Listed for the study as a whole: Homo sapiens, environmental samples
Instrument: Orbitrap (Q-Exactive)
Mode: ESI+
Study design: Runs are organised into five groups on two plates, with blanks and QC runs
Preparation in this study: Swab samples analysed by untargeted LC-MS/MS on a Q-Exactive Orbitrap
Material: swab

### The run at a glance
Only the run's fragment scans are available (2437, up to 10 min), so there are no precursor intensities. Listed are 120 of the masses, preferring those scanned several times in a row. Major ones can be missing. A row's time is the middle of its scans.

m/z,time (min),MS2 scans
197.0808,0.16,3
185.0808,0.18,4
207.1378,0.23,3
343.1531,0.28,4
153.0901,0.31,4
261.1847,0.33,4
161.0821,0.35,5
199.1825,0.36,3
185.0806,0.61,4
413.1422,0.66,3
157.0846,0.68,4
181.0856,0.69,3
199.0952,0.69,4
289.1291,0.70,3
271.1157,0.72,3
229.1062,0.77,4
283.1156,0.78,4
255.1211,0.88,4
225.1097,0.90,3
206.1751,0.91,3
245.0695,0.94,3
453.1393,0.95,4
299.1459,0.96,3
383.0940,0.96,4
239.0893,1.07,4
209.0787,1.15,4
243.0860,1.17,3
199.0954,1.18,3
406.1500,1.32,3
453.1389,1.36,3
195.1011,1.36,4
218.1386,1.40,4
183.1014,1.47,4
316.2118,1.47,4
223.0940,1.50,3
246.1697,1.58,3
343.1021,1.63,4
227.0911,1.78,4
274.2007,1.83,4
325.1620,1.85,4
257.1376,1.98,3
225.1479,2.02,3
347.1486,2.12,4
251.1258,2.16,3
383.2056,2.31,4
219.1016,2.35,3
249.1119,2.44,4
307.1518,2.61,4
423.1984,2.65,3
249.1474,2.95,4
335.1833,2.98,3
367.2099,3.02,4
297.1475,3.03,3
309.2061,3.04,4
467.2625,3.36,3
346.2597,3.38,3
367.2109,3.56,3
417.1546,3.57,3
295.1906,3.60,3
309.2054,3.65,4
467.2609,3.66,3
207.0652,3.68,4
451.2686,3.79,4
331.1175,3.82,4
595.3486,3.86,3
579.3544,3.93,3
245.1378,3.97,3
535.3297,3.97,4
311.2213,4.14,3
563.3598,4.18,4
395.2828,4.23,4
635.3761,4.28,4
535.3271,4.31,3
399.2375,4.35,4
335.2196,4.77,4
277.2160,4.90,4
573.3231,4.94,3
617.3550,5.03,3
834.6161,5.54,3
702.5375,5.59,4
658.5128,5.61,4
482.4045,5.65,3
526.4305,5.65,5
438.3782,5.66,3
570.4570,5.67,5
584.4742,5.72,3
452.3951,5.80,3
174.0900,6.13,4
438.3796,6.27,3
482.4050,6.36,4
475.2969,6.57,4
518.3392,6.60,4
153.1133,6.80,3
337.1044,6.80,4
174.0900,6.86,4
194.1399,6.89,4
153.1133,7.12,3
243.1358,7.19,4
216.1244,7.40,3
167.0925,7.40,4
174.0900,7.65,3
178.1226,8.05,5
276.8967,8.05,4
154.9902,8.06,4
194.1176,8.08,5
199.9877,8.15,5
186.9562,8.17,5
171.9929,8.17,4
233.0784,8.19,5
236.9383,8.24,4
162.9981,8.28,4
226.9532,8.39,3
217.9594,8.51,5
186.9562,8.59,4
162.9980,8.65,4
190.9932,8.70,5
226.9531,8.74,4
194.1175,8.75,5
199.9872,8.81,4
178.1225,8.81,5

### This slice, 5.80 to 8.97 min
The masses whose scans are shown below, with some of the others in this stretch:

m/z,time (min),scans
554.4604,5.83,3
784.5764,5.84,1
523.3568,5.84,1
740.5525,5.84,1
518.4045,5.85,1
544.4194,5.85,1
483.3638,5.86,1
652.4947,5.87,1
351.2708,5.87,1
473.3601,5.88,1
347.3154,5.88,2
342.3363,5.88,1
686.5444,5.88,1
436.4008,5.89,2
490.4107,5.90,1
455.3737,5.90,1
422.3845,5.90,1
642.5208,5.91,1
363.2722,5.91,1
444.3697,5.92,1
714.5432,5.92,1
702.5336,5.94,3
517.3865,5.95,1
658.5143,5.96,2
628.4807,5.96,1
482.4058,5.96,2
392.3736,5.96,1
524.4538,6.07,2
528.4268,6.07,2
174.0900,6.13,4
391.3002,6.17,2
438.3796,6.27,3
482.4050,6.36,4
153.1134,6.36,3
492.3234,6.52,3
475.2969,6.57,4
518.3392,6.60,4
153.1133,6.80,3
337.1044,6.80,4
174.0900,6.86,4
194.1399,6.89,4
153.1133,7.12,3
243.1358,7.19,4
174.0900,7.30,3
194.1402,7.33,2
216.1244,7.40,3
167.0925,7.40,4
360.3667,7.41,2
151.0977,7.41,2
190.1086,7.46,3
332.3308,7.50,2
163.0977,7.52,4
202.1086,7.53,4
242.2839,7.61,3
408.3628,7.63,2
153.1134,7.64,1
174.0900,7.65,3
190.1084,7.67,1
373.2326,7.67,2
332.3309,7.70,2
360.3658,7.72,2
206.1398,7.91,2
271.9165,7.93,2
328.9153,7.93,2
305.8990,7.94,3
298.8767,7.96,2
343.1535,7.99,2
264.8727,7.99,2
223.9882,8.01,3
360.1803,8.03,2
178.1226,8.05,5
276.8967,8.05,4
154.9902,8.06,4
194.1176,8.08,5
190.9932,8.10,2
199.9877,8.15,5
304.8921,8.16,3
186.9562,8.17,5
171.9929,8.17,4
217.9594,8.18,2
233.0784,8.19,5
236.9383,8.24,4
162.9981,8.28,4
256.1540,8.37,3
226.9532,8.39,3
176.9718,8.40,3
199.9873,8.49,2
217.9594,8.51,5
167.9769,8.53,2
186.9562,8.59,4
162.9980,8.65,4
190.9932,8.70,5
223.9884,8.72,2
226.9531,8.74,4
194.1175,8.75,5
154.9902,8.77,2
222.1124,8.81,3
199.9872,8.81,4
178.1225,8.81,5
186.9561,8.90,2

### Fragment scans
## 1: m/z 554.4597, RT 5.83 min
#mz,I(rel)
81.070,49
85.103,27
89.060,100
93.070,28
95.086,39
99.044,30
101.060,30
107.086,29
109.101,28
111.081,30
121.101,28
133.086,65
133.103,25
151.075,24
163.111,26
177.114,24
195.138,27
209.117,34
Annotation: Best ion formula, uncertain: C29H64NO8+. Class: Organooxygen compounds. A better scan would help confirm this.
Annotated peaks: 81.070 C6H9+; 93.070 C7H9+; 95.086 C7H11+; 99.044 C5H7O2+; 101.060 C5H9O2+; 107.086 C8H11+; 109.101 C8H13+; 111.081 C7H11O+; 151.075 C9H11O2+; 163.111 C11H15O+; 195.138 C12H19O2+; 209.117 C12H17O3+

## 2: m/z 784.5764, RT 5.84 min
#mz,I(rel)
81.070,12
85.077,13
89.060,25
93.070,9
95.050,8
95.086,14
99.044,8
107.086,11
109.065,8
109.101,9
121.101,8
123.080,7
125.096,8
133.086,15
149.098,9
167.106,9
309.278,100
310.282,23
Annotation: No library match. No confident formula. By mass alone: 109.101 C8H13+, 109.065 C7H9O+, 107.086 C8H11+, 99.044 C5H7O2+, 95.086 C7H11+, 95.050 C6H7O+, 93.070 C7H9+, 89.060 C4H9O2+, 85.077 C4H9N2+, 81.070 C6H9+. Often a marker: 89.060 (polyethylene glycol unit); isomers are possible.

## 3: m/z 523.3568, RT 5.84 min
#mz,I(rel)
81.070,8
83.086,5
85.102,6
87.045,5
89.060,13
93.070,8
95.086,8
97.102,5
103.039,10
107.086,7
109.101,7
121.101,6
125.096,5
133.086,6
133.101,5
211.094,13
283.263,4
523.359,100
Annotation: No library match. No confident formula. By mass alone: 109.101 C8H13+, 107.086 C8H11+, 103.039 C4H7O3+, 97.102 C7H13+, 95.086 C7H11+, 93.070 C7H9+, 89.060 C4H9O2+, 87.045 C4H7O2+, 85.102 C6H13+, 83.086 C6H11+, 81.070 C6H9+. Often a marker: 89.060 (polyethylene glycol unit); isomers are possible.

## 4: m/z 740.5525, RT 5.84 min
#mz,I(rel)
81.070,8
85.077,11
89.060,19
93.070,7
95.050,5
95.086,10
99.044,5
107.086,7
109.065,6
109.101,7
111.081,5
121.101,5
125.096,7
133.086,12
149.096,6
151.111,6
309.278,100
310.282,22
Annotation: C38H78NO12+; most likely C38H74O12 as [M+NH4]+. No structure assigned. A better scan would help confirm this.
Annotated peaks: 81.070 C6H9+; 89.060 C4H9O2+; 93.070 C7H9+; 95.050 C6H7O+; 95.086 C7H11+; 99.044 C5H7O2+; 107.086 C8H11+; 109.065 C7H9O+; 109.101 C8H13+; 111.081 C7H11O+; 151.111 C10H15O+; 309.278 C20H37O2+
Structure candidates for C38H74O12 [M+NH4]+, most likely first: CCCCCCCCC=CCCCCCCCC(=O)OCCOCCOCCOCCOCCOCCOCCOCCOCCOCCO (in silico) (0.18); not listed (0.82)

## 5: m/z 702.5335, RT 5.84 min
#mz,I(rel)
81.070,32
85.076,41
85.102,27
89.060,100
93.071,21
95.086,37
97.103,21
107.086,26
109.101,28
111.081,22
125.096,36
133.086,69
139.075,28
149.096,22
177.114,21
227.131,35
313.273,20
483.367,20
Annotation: Best ion formula, uncertain: C35H76NO12+. A better scan would help confirm this.
Annotated peaks: 81.070 C6H9+; 85.102 C6H13+; 89.060 C4H9O2+; 95.086 C7H11+; 107.086 C8H11+; 109.101 C8H13+; 111.081 C7H11O+; 139.075 C8H11O2+; 177.114 C11H15NO+•; 227.131 C15H17NO+•; 313.273 C19H37O3+

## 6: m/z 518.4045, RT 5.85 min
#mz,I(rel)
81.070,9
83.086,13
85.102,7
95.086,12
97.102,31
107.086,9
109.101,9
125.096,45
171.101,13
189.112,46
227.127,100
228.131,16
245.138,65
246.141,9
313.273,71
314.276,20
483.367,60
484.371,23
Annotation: Best ion formula, uncertain: C28H56NO7+.
Annotated peaks: 81.070 C6H9+; 83.086 C6H11+; 85.102 C6H13+; 95.086 C7H11+; 97.102 C7H13+; 107.086 C8H11+; 109.101 C8H13+; 171.101 C9H15O3+; 189.112 C9H17O4+; 227.127 C12H19O4+; 245.138 C12H21O5+; 313.273 C19H37O3+; 483.367 C28H51O6+ (H2O + NH3 lost)

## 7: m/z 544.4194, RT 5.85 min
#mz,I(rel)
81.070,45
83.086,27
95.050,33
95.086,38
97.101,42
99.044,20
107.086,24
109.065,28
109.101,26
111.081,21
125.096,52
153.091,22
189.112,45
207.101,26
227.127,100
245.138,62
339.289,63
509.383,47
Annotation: Best ion formula, uncertain: C30H58NO7+.
Annotated peaks: 81.070 C6H9+; 83.086 C6H11+; 95.050 C6H7O+; 95.086 C7H11+; 97.101 C7H13+; 99.044 C5H7O2+; 107.086 C8H11+; 109.065 C7H9O+; 109.101 C8H13+; 111.081 C7H11O+; 189.112 C9H17O4+; 207.101 C12H15O3+; 227.127 C12H19O4+; 245.138 C12H21O5+; 339.289 C21H39O3+; 509.383 C30H53O6+ (H2O + NH3 lost)

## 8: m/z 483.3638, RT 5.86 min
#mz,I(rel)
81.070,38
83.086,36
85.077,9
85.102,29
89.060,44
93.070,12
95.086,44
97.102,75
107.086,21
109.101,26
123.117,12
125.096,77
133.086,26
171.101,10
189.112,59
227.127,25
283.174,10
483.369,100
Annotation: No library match. Tentative formulas, best first: C23H51N2O8+ 0.08. By mass alone: 171.101 C9H15O3+, 123.117 C9H15+, 109.101 C8H13+, 107.086 C8H11+, 97.102 C7H13+, 95.086 C7H11+, 93.070 C7H9+, 89.060 C4H9O2+, 85.102 C6H13+, 85.077 C4H9N2+, 83.086 C6H11+, 81.070 C6H9+. Often a marker: 89.060 (polyethylene glycol unit); isomers are possible.

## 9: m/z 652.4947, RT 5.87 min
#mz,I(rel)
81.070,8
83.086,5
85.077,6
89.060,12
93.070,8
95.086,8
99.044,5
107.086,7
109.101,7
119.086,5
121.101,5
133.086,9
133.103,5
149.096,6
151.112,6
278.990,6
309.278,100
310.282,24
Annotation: Tentatively CCCCCCCCC=CCCCCCCCC(=O)OCCOCCOCCOCCOCCOCCOCCOCCO or a related isomer (C34H66O10, [M+NH4]+).
Annotated peaks: 81.070 C6H9+; 83.086 C6H11+; 93.070 C7H9+; 95.086 C7H11+; 99.044 C5H7O2+; 107.086 C8H11+; 109.101 C8H13+; 119.086 C9H11+; 151.112 C10H15O+; 309.278 C20H37O2+

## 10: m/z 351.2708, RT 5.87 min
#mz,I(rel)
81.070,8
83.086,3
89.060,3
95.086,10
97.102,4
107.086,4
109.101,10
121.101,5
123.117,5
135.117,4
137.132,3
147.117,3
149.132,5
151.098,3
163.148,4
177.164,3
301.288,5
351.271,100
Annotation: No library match. No confident formula. By mass alone: 163.148 C12H19+, 149.132 C11H17+, 147.117 C11H15+, 137.132 C10H17+, 135.117 C10H15+, 123.117 C9H15+, 109.101 C8H13+, 107.086 C8H11+, 97.102 C7H13+, 95.086 C7H11+, 89.060 C4H9O2+, 83.086 C6H11+, 81.070 C6H9+. Often a marker: 89.060 (polyethylene glycol unit); isomers are possible.

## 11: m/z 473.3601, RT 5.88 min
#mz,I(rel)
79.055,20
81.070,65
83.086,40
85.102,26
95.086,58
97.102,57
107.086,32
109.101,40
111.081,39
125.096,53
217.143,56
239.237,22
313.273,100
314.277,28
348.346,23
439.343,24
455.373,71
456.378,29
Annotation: Best ion formula, uncertain: C30H49O4+. A better scan would help confirm this.
Annotated peaks: 79.055 C6H7+; 81.070 C6H9+; 83.086 C6H11+; 85.102 C6H13+; 95.086 C7H11+; 97.102 C7H13+; 107.086 C8H11+; 109.101 C8H13+; 111.081 C7H11O+; 217.143 C11H21O4+; 239.237 C16H31O+; 313.273 C19H37O3+ (C11H12O lost)

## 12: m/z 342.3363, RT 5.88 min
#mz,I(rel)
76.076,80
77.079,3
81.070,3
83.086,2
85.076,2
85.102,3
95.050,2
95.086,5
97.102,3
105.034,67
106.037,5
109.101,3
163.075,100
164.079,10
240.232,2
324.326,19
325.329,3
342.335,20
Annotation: C21H44NO2+; most likely C21H43NO2 as [M+H]+. No structure assigned.

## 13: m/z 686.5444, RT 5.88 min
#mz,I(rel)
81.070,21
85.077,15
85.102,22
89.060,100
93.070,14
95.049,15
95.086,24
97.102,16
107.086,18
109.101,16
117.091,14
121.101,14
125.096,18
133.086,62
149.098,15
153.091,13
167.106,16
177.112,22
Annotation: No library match. No confident formula. By mass alone: 117.091 C6H13O2+, 109.101 C8H13+, 107.086 C8H11+, 97.102 C7H13+, 95.086 C7H11+, 95.049 C6H7O+, 93.070 C7H9+, 89.060 C4H9O2+, 85.102 C6H13+, 85.077 C4H9N2+, 81.070 C6H9+. Often a marker: 89.060 (polyethylene glycol unit); isomers are possible.

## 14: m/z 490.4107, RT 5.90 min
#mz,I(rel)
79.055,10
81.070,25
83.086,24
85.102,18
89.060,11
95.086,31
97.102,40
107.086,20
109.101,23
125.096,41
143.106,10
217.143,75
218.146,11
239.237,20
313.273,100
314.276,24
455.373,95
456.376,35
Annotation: Best ion formula, uncertain: C27H56NO6+.
Annotated peaks: 79.055 C6H7+; 81.070 C6H9+; 83.086 C6H11+; 85.102 C6H13+; 95.086 C7H11+; 97.102 C7H13+; 107.086 C8H11+; 109.101 C8H13+; 143.106 C8H15O2+; 217.143 C11H21O4+; 239.237 C16H31O+; 313.273 C19H37O3+ (C8H19NO3 lost); 455.373 C27H51O5+ (H2O + NH3 lost)

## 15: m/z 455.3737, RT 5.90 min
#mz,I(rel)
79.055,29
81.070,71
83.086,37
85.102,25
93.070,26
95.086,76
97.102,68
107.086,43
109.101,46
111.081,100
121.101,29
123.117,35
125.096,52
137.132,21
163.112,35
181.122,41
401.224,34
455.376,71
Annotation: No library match. Tentative formulas, best first: C27H51O5+ 0.72. If right, neutral C27H50O5, [M+H]+. If C27H51O5+: fragments: 181.122 C11H17O2+, 163.112 C11H15O+, 137.132 C10H17+, 123.117 C9H15+, 111.081 C7H11O+, 109.101 C8H13+, 107.086 C8H11+, 97.102 C7H13+, 95.086 C7H11+, 93.070 C7H9+, 85.102 C6H13+, 83.086 C6H11+, 81.070 C6H9+, 79.055 C6H7+.

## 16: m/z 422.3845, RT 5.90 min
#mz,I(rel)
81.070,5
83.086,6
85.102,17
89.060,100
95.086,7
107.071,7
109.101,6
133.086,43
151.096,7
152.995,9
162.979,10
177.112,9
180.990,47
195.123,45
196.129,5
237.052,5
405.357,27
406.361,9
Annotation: Tentatively 2-[2-[2-(2-pentadecoxyethoxy)ethoxy]ethoxy]ethanol, CCCCCCCCCCCCCCCOCCOCCOCCOCCO or a related isomer (C23H48O5, [M+NH4]+).
Annotated peaks: 81.070 C6H9+; 83.086 C6H11+; 85.102 C6H13+; 95.086 C7H11+; 107.071 C4H11O3+; 109.101 C8H13+; 151.096 C6H15O4+; 195.123 C8H19O5+; 405.357 C23H49O5+ (NH3 lost)
Structure candidates for C23H48O5 [M+NH4]+, most likely first: 2-[2-[2-(2-pentadecoxyethoxy)ethoxy]ethoxy]ethanol, CCCCCCCCCCCCCCCOCCOCCOCCOCCO (0.42); not listed (0.58)

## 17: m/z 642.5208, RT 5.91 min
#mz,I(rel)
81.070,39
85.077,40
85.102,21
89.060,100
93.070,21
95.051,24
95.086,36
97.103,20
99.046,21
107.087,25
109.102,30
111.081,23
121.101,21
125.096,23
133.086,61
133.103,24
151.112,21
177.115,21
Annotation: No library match. No confident formula. By mass alone: 151.112 C10H15O+, 111.081 C7H11O+, 109.102 C8H13+, 95.086 C7H11+, 93.070 C7H9+, 89.060 C4H9O2+, 85.102 C6H13+, 85.077 C4H9N2+, 81.070 C6H9+. Often a marker: 89.060 (polyethylene glycol unit); isomers are possible.

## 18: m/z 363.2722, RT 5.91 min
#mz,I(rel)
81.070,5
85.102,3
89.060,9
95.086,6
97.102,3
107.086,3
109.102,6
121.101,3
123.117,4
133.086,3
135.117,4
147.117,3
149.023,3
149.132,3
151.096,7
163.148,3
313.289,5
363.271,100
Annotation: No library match. Tentative formulas, best first: C19H39O6+ 0.36. By mass alone: 163.148 C12H19+, 149.132 C11H17+, 147.117 C11H15+, 135.117 C10H15+, 123.117 C9H15+, 109.102 C8H13+, 107.086 C8H11+, 97.102 C7H13+, 95.086 C7H11+, 89.060 C4H9O2+, 85.102 C6H13+, 81.070 C6H9+. Often a marker: 89.060 (polyethylene glycol unit); isomers are possible.

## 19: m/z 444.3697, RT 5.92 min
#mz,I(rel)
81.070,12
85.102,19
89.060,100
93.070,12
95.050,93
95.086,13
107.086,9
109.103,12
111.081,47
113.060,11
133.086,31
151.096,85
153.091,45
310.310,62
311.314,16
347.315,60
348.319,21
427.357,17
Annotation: Best ion formula, uncertain: C25H50NO5+.
Annotated peaks: 81.070 C6H9+; 85.102 C6H13+; 93.070 C7H9+; 95.050 C6H7O+; 95.086 C7H11+; 107.086 C8H11+; 111.081 C7H11O+; 113.060 C6H9O2+; 151.096 C6H15O4+; 310.310 C20H40NO+ (C5H10O4 lost); 347.315 C20H43O4+ (C5H7NO lost)

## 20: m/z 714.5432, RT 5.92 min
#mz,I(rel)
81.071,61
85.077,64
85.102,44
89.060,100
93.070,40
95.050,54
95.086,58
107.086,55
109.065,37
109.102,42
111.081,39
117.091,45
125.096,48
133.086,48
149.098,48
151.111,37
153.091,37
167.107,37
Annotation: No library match. No confident formula. By mass alone: 151.111 C10H15O+, 117.091 C6H13O2+, 111.081 C7H11O+, 109.102 C8H13+, 109.065 C7H9O+, 107.086 C8H11+, 95.086 C7H11+, 95.050 C6H7O+, 93.070 C7H9+, 89.060 C4H9O2+, 85.102 C6H13+, 85.077 C4H9N2+, 81.071 C6H9+. Often a marker: 89.060 (polyethylene glycol unit); isomers are possible.

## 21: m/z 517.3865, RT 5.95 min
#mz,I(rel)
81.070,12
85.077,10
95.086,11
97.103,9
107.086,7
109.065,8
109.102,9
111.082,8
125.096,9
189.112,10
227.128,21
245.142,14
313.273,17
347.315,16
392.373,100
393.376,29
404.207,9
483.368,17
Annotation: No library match. No confident formula. By mass alone: 109.102 C8H13+, 109.065 C7H9O+, 107.086 C8H11+, 95.086 C7H11+, 85.077 C4H9N2+, 81.070 C6H9+.

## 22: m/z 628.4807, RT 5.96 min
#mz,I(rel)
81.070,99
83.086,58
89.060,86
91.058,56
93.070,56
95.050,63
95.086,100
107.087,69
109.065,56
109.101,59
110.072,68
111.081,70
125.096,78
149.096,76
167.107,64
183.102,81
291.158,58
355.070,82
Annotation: Best ion formula, uncertain: C35H66NO8+.
Annotated peaks: 81.070 C6H9+; 83.086 C6H11+; 93.070 C7H9+; 95.050 C6H7O+; 95.086 C7H11+; 109.065 C7H9O+; 109.101 C8H13+; 111.081 C7H11O+; 167.107 C10H15O2+; 183.102 C10H15O3+; 291.158 C17H23O4+

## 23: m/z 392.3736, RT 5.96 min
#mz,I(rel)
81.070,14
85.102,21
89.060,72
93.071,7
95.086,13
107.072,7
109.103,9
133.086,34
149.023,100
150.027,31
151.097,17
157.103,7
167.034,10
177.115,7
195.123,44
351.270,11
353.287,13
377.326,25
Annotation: Best ion formula, uncertain: C22H50NO4+.

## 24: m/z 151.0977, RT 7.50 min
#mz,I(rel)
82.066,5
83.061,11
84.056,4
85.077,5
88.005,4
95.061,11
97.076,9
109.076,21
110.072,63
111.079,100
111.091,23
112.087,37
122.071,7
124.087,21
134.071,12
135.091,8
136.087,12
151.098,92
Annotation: The ion is C7H11N4+.
Annotated peaks: 82.066 C5H8N+ (C2H3N3 lost); 83.061 C4H7N2+ (C3H4N2 lost); 84.056 C3H6N3+ (C4H5N lost); 85.077 C4H9N2+ (C3H2N2 lost); 95.061 C5H7N2+ (C2H4N2 lost); 97.076 C5H9N2+ (C2H2N2 lost); 109.076 C6H9N2+ (CH2N2 lost); 110.072 C5H8N3+ (C2H3N lost); 111.091 C6H11N2+ (CN2 lost); 112.087 C5H10N3+ (C2HN lost); 122.071 C6H8N3+ (CH3N lost); 124.087 C6H10N3+ (HCN lost); 134.071 C7H8N3+ (NH3 lost); 151.098 precursor

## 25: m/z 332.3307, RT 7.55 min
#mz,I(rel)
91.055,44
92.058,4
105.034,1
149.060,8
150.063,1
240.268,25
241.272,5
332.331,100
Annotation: The ion is C23H42N+. Class: Benzene and substituted derivatives.
Annotated peaks: 91.055 C7H7+; 240.268 C16H34N+ (C7H8 lost); 332.331 precursor

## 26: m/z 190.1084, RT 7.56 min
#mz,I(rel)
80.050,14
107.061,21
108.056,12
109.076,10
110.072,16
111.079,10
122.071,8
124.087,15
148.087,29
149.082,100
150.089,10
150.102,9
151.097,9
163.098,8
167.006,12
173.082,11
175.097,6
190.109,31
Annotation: The ion is C9H12N5+.
Annotated peaks: 80.050 C5H6N+ (C4H6N4 lost); 107.061 C6H7N2+ (C3H5N3 lost); 108.056 C5H6N3+ (C4H6N2 lost); 109.076 C6H9N2+ (C3H3N3 lost); 110.072 C5H8N3+ (C4H4N2 lost); 122.071 C6H8N3+ (C3H4N2 lost); 124.087 C6H10N3+ (C3H2N2 lost); 148.087 C8H10N3+ (CH2N2 lost); 149.082 C7H9N4+ (C2H3N lost); 150.102 C8H12N3+ (CN2 lost); 151.097 C7H11N4+ (C2HN lost); 163.098 C8H11N4+ (HCN lost); 173.082 C9H9N4+ (NH3 lost); 190.109 precursor

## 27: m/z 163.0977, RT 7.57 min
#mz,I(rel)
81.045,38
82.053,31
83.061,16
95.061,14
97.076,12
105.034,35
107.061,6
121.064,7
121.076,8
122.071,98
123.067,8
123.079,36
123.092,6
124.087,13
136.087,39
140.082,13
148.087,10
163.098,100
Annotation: The ion is C8H11N4+.
Annotated peaks: 81.045 C4H5N2+ (C4H6N2 lost); 83.061 C4H7N2+ (C4H4N2 lost); 95.061 C5H7N2+ (C3H4N2 lost); 97.076 C5H9N2+ (C3H2N2 lost); 107.061 C6H7N2+ (C2H4N2 lost); 121.076 C7H9N2+ (CH2N2 lost); 122.071 C6H8N3+ (C2H3N lost); 124.087 C6H10N3+ (C2HN lost); 136.087 C7H10N3+ (HCN lost); 163.098 precursor

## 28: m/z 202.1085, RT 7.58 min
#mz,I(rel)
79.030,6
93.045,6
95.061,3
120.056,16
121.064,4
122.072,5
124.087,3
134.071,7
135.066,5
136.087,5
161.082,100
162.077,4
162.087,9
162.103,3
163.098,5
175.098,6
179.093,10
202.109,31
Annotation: The ion is C10H12N5+.
Annotated peaks: 79.030 C4H3N2+ (C6H9N3 lost); 93.045 C5H5N2+ (C5H7N3 lost); 120.056 C6H6N3+ (C4H6N2 lost); 122.072 C6H8N3+ (C4H4N2 lost); 134.071 C7H8N3+ (C3H4N2 lost); 136.087 C7H10N3+ (C3H2N2 lost); 161.082 C8H9N4+ (C2H3N lost); 163.098 C8H11N4+ (C2HN lost); 175.098 C9H11N4+ (HCN lost); 202.109 precursor

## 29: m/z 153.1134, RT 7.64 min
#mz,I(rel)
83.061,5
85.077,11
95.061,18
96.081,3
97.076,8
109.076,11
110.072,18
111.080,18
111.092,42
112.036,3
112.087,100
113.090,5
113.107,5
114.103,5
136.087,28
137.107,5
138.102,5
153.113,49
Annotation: The ion is C7H13N4+.
Annotated peaks: 83.061 C4H7N2+ (C3H6N2 lost); 85.077 C4H9N2+ (C3H4N2 lost); 95.061 C5H7N2+ (C2H6N2 lost); 97.076 C5H9N2+ (C2H4N2 lost); 109.076 C6H9N2+ (CH4N2 lost); 110.072 C5H8N3+ (C2H5N lost); 111.092 C6H11N2+ (CH2N2 lost); 112.087 C5H10N3+ (C2H3N lost); 113.107 C6H13N2+ (CN2 lost); 114.103 C5H12N3+ (C2HN lost); 136.087 C7H10N3+ (NH3 lost); 153.113 precursor

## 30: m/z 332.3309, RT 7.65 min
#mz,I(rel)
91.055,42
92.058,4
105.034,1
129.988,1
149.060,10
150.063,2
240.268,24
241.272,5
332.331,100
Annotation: The ion is C23H42N+. Class: Benzene and substituted derivatives.
Annotated peaks: 91.055 C7H7+; 240.268 C16H34N+ (C7H8 lost); 332.331 precursor

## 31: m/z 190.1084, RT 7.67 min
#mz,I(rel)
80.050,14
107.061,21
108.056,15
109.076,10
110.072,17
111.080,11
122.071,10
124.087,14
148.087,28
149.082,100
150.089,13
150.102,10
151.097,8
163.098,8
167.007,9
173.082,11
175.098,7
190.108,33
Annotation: The ion is C9H12N5+.
Annotated peaks: 80.050 C5H6N+ (C4H6N4 lost); 107.061 C6H7N2+ (C3H5N3 lost); 108.056 C5H6N3+ (C4H6N2 lost); 109.076 C6H9N2+ (C3H3N3 lost); 110.072 C5H8N3+ (C4H4N2 lost); 122.071 C6H8N3+ (C3H4N2 lost); 124.087 C6H10N3+ (C3H2N2 lost); 148.087 C8H10N3+ (CH2N2 lost); 149.082 C7H9N4+ (C2H3N lost); 150.102 C8H12N3+ (CN2 lost); 151.097 C7H11N4+ (C2HN lost); 163.098 C8H11N4+ (HCN lost); 173.082 C9H9N4+ (NH3 lost); 190.108 precursor

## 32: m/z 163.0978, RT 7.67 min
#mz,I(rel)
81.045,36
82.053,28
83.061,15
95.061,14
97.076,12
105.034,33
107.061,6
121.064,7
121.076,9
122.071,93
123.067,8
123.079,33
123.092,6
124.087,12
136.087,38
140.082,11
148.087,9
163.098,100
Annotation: The ion is C8H11N4+.
Annotated peaks: 81.045 C4H5N2+ (C4H6N2 lost); 83.061 C4H7N2+ (C4H4N2 lost); 95.061 C5H7N2+ (C3H4N2 lost); 97.076 C5H9N2+ (C3H2N2 lost); 107.061 C6H7N2+ (C2H4N2 lost); 121.076 C7H9N2+ (CH2N2 lost); 122.071 C6H8N3+ (C2H3N lost); 124.087 C6H10N3+ (C2HN lost); 136.087 C7H10N3+ (HCN lost); 163.098 precursor

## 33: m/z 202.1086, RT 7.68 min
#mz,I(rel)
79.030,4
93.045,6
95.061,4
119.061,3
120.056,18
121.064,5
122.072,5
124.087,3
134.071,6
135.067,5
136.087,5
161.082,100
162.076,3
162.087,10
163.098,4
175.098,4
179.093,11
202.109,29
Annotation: The ion is C10H12N5+.
Annotated peaks: 79.030 C4H3N2+ (C6H9N3 lost); 93.045 C5H5N2+ (C5H7N3 lost); 120.056 C6H6N3+ (C4H6N2 lost); 122.072 C6H8N3+ (C4H4N2 lost); 134.071 C7H8N3+ (C3H4N2 lost); 136.087 C7H10N3+ (C3H2N2 lost); 161.082 C8H9N4+ (C2H3N lost); 163.098 C8H11N4+ (C2HN lost); 175.098 C9H11N4+ (HCN lost); 202.109 precursor

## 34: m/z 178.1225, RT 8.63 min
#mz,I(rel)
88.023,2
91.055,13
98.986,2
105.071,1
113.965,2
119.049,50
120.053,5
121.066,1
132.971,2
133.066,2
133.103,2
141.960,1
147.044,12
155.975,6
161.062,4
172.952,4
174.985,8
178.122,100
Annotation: The ion is C11H16NO+.
Annotated peaks: 91.055 C7H7+ (C4H9NO lost); 119.049 C8H7O+ (C3H9N lost); 178.122 precursor

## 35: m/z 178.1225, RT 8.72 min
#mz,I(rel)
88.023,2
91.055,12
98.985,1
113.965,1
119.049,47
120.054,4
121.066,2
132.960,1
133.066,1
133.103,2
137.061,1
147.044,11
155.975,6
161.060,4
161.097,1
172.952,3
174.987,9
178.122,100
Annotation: The ion is C11H16NO+.
Annotated peaks: 91.055 C7H7+ (C4H9NO lost); 119.049 C8H7O+ (C3H9N lost); 178.122 precursor

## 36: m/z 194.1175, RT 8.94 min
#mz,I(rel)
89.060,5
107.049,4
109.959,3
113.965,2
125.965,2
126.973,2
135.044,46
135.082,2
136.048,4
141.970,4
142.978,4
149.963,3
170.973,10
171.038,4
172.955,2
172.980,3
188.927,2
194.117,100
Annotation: The ion is C11H16NO2+.
Annotated peaks: 107.049 C7H7O+ (C4H9NO lost); 135.044 C8H7O2+ (C3H9N lost); 194.117 precursor

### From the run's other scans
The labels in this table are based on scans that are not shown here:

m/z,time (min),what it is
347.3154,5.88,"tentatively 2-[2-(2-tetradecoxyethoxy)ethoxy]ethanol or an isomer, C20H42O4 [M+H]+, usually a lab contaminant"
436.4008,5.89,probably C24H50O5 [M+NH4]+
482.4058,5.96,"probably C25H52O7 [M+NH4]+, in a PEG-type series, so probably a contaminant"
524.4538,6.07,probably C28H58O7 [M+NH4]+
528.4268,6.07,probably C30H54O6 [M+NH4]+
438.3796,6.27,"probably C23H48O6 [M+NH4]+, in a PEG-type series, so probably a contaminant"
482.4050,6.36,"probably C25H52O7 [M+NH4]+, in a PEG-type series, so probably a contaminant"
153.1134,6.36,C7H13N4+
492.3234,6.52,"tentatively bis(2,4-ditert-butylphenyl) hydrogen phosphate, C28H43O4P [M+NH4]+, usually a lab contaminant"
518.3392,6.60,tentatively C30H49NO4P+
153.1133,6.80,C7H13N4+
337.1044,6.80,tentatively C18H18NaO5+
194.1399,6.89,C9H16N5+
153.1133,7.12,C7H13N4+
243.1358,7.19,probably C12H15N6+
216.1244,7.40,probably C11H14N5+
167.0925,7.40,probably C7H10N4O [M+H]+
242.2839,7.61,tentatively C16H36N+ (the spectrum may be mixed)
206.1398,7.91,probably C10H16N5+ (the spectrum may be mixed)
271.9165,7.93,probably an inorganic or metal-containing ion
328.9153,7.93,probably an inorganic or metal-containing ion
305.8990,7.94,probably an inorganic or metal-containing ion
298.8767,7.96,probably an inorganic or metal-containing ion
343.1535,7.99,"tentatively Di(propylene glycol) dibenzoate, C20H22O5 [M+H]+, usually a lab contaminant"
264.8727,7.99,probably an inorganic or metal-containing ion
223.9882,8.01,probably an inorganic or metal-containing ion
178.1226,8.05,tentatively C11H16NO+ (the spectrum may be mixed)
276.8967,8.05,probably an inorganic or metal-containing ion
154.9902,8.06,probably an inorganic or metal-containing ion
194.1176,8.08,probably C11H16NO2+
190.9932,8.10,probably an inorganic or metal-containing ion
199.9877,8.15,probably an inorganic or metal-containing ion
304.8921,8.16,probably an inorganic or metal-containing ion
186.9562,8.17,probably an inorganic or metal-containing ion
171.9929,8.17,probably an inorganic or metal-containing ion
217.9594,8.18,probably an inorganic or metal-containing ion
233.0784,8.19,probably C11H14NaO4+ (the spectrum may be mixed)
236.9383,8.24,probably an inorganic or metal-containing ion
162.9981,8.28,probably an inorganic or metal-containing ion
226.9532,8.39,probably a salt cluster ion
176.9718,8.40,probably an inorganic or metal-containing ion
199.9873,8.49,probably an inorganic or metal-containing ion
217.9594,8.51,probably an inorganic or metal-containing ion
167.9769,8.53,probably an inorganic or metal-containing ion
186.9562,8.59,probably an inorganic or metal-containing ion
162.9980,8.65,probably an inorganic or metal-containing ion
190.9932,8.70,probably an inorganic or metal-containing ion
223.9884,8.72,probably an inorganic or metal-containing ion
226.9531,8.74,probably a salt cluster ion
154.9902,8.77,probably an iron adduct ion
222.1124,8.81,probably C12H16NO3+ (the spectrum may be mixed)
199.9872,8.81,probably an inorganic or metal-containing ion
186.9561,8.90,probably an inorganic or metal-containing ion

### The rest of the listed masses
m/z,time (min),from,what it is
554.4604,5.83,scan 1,tentatively C29H64NO8+
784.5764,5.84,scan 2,unlabelled
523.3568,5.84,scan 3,unlabelled
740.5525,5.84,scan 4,probably C38H74O12 [M+NH4]+
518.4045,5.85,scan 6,tentatively C28H56NO7+
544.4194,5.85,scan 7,tentatively C30H58NO7+
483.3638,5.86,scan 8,unlabelled
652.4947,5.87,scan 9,"tentatively CCCCCCCCC=CCCCCCCCC(=O)OCCOCCOCCOCCOCCOCCOCCOCCO or an isomer, C34H66O10 [M+NH4]+, usually a lab contaminant"
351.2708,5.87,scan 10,unlabelled
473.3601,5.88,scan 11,tentatively C30H49O4+
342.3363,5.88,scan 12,probably C21H43NO2 [M+H]+
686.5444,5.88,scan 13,unlabelled
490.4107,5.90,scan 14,tentatively C27H56NO6+
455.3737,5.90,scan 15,unlabelled
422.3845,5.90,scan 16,"tentatively 2-[2-[2-(2-pentadecoxyethoxy)ethoxy]ethoxy]ethanol or an isomer, C23H48O5 [M+NH4]+, usually a lab contaminant"
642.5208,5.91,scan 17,unlabelled
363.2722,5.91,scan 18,unlabelled
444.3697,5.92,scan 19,tentatively C25H50NO5+
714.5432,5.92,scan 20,unlabelled
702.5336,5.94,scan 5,tentatively C35H76NO12+
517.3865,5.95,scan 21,unlabelled
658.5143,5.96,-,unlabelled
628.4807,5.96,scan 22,tentatively C35H66NO8+
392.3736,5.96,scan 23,tentatively C22H50NO4+
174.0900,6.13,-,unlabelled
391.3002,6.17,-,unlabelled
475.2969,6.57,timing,"probably [M+H]+ of the molecule that gives 492.3234 (C28H43O4P), usually a lab contaminant"
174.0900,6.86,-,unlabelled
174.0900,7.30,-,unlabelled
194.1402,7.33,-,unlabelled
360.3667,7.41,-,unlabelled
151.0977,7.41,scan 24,C7H11N4+
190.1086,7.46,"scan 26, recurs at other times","C9H12N5+ (perhaps background, or a peak's tail)"
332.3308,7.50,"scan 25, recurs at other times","C23H42N+ (perhaps background, or a peak's tail)"
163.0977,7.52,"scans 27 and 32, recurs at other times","C8H11N4+ (perhaps background, or a peak's tail)"
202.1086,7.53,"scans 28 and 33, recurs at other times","C10H12N5+ (perhaps background, or a peak's tail)"
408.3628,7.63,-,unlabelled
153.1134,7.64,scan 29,C7H13N4+
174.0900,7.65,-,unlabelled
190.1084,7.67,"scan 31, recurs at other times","C9H12N5+ (perhaps background, or a peak's tail)"
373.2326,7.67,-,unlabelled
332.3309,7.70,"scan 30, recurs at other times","C23H42N+ (perhaps background, or a peak's tail)"
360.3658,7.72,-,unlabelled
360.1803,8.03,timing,"probably [M+NH4]+ of the molecule that gives 343.1535 (tentatively Di(propylene glycol) dibenzoate), usually a lab contaminant"
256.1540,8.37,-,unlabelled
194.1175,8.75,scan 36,C11H16NO2+
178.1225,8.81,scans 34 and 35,C11H16NO+

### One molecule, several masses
- At 6.52 min, 2 masses probably come from one molecule, tentatively bis(2,4-ditert-butylphenyl) hydrogen phosphate (C28H43O4P), usually a lab contaminant: 492.3234 [M+NH4]+ and 475.2969 [M+H]+.
- At 7.99 min, 2 masses probably come from one molecule, tentatively Di(propylene glycol) dibenzoate (C20H22O5), usually a lab contaminant: 343.1535 [M+H]+ and 360.1803 [M+NH4]+.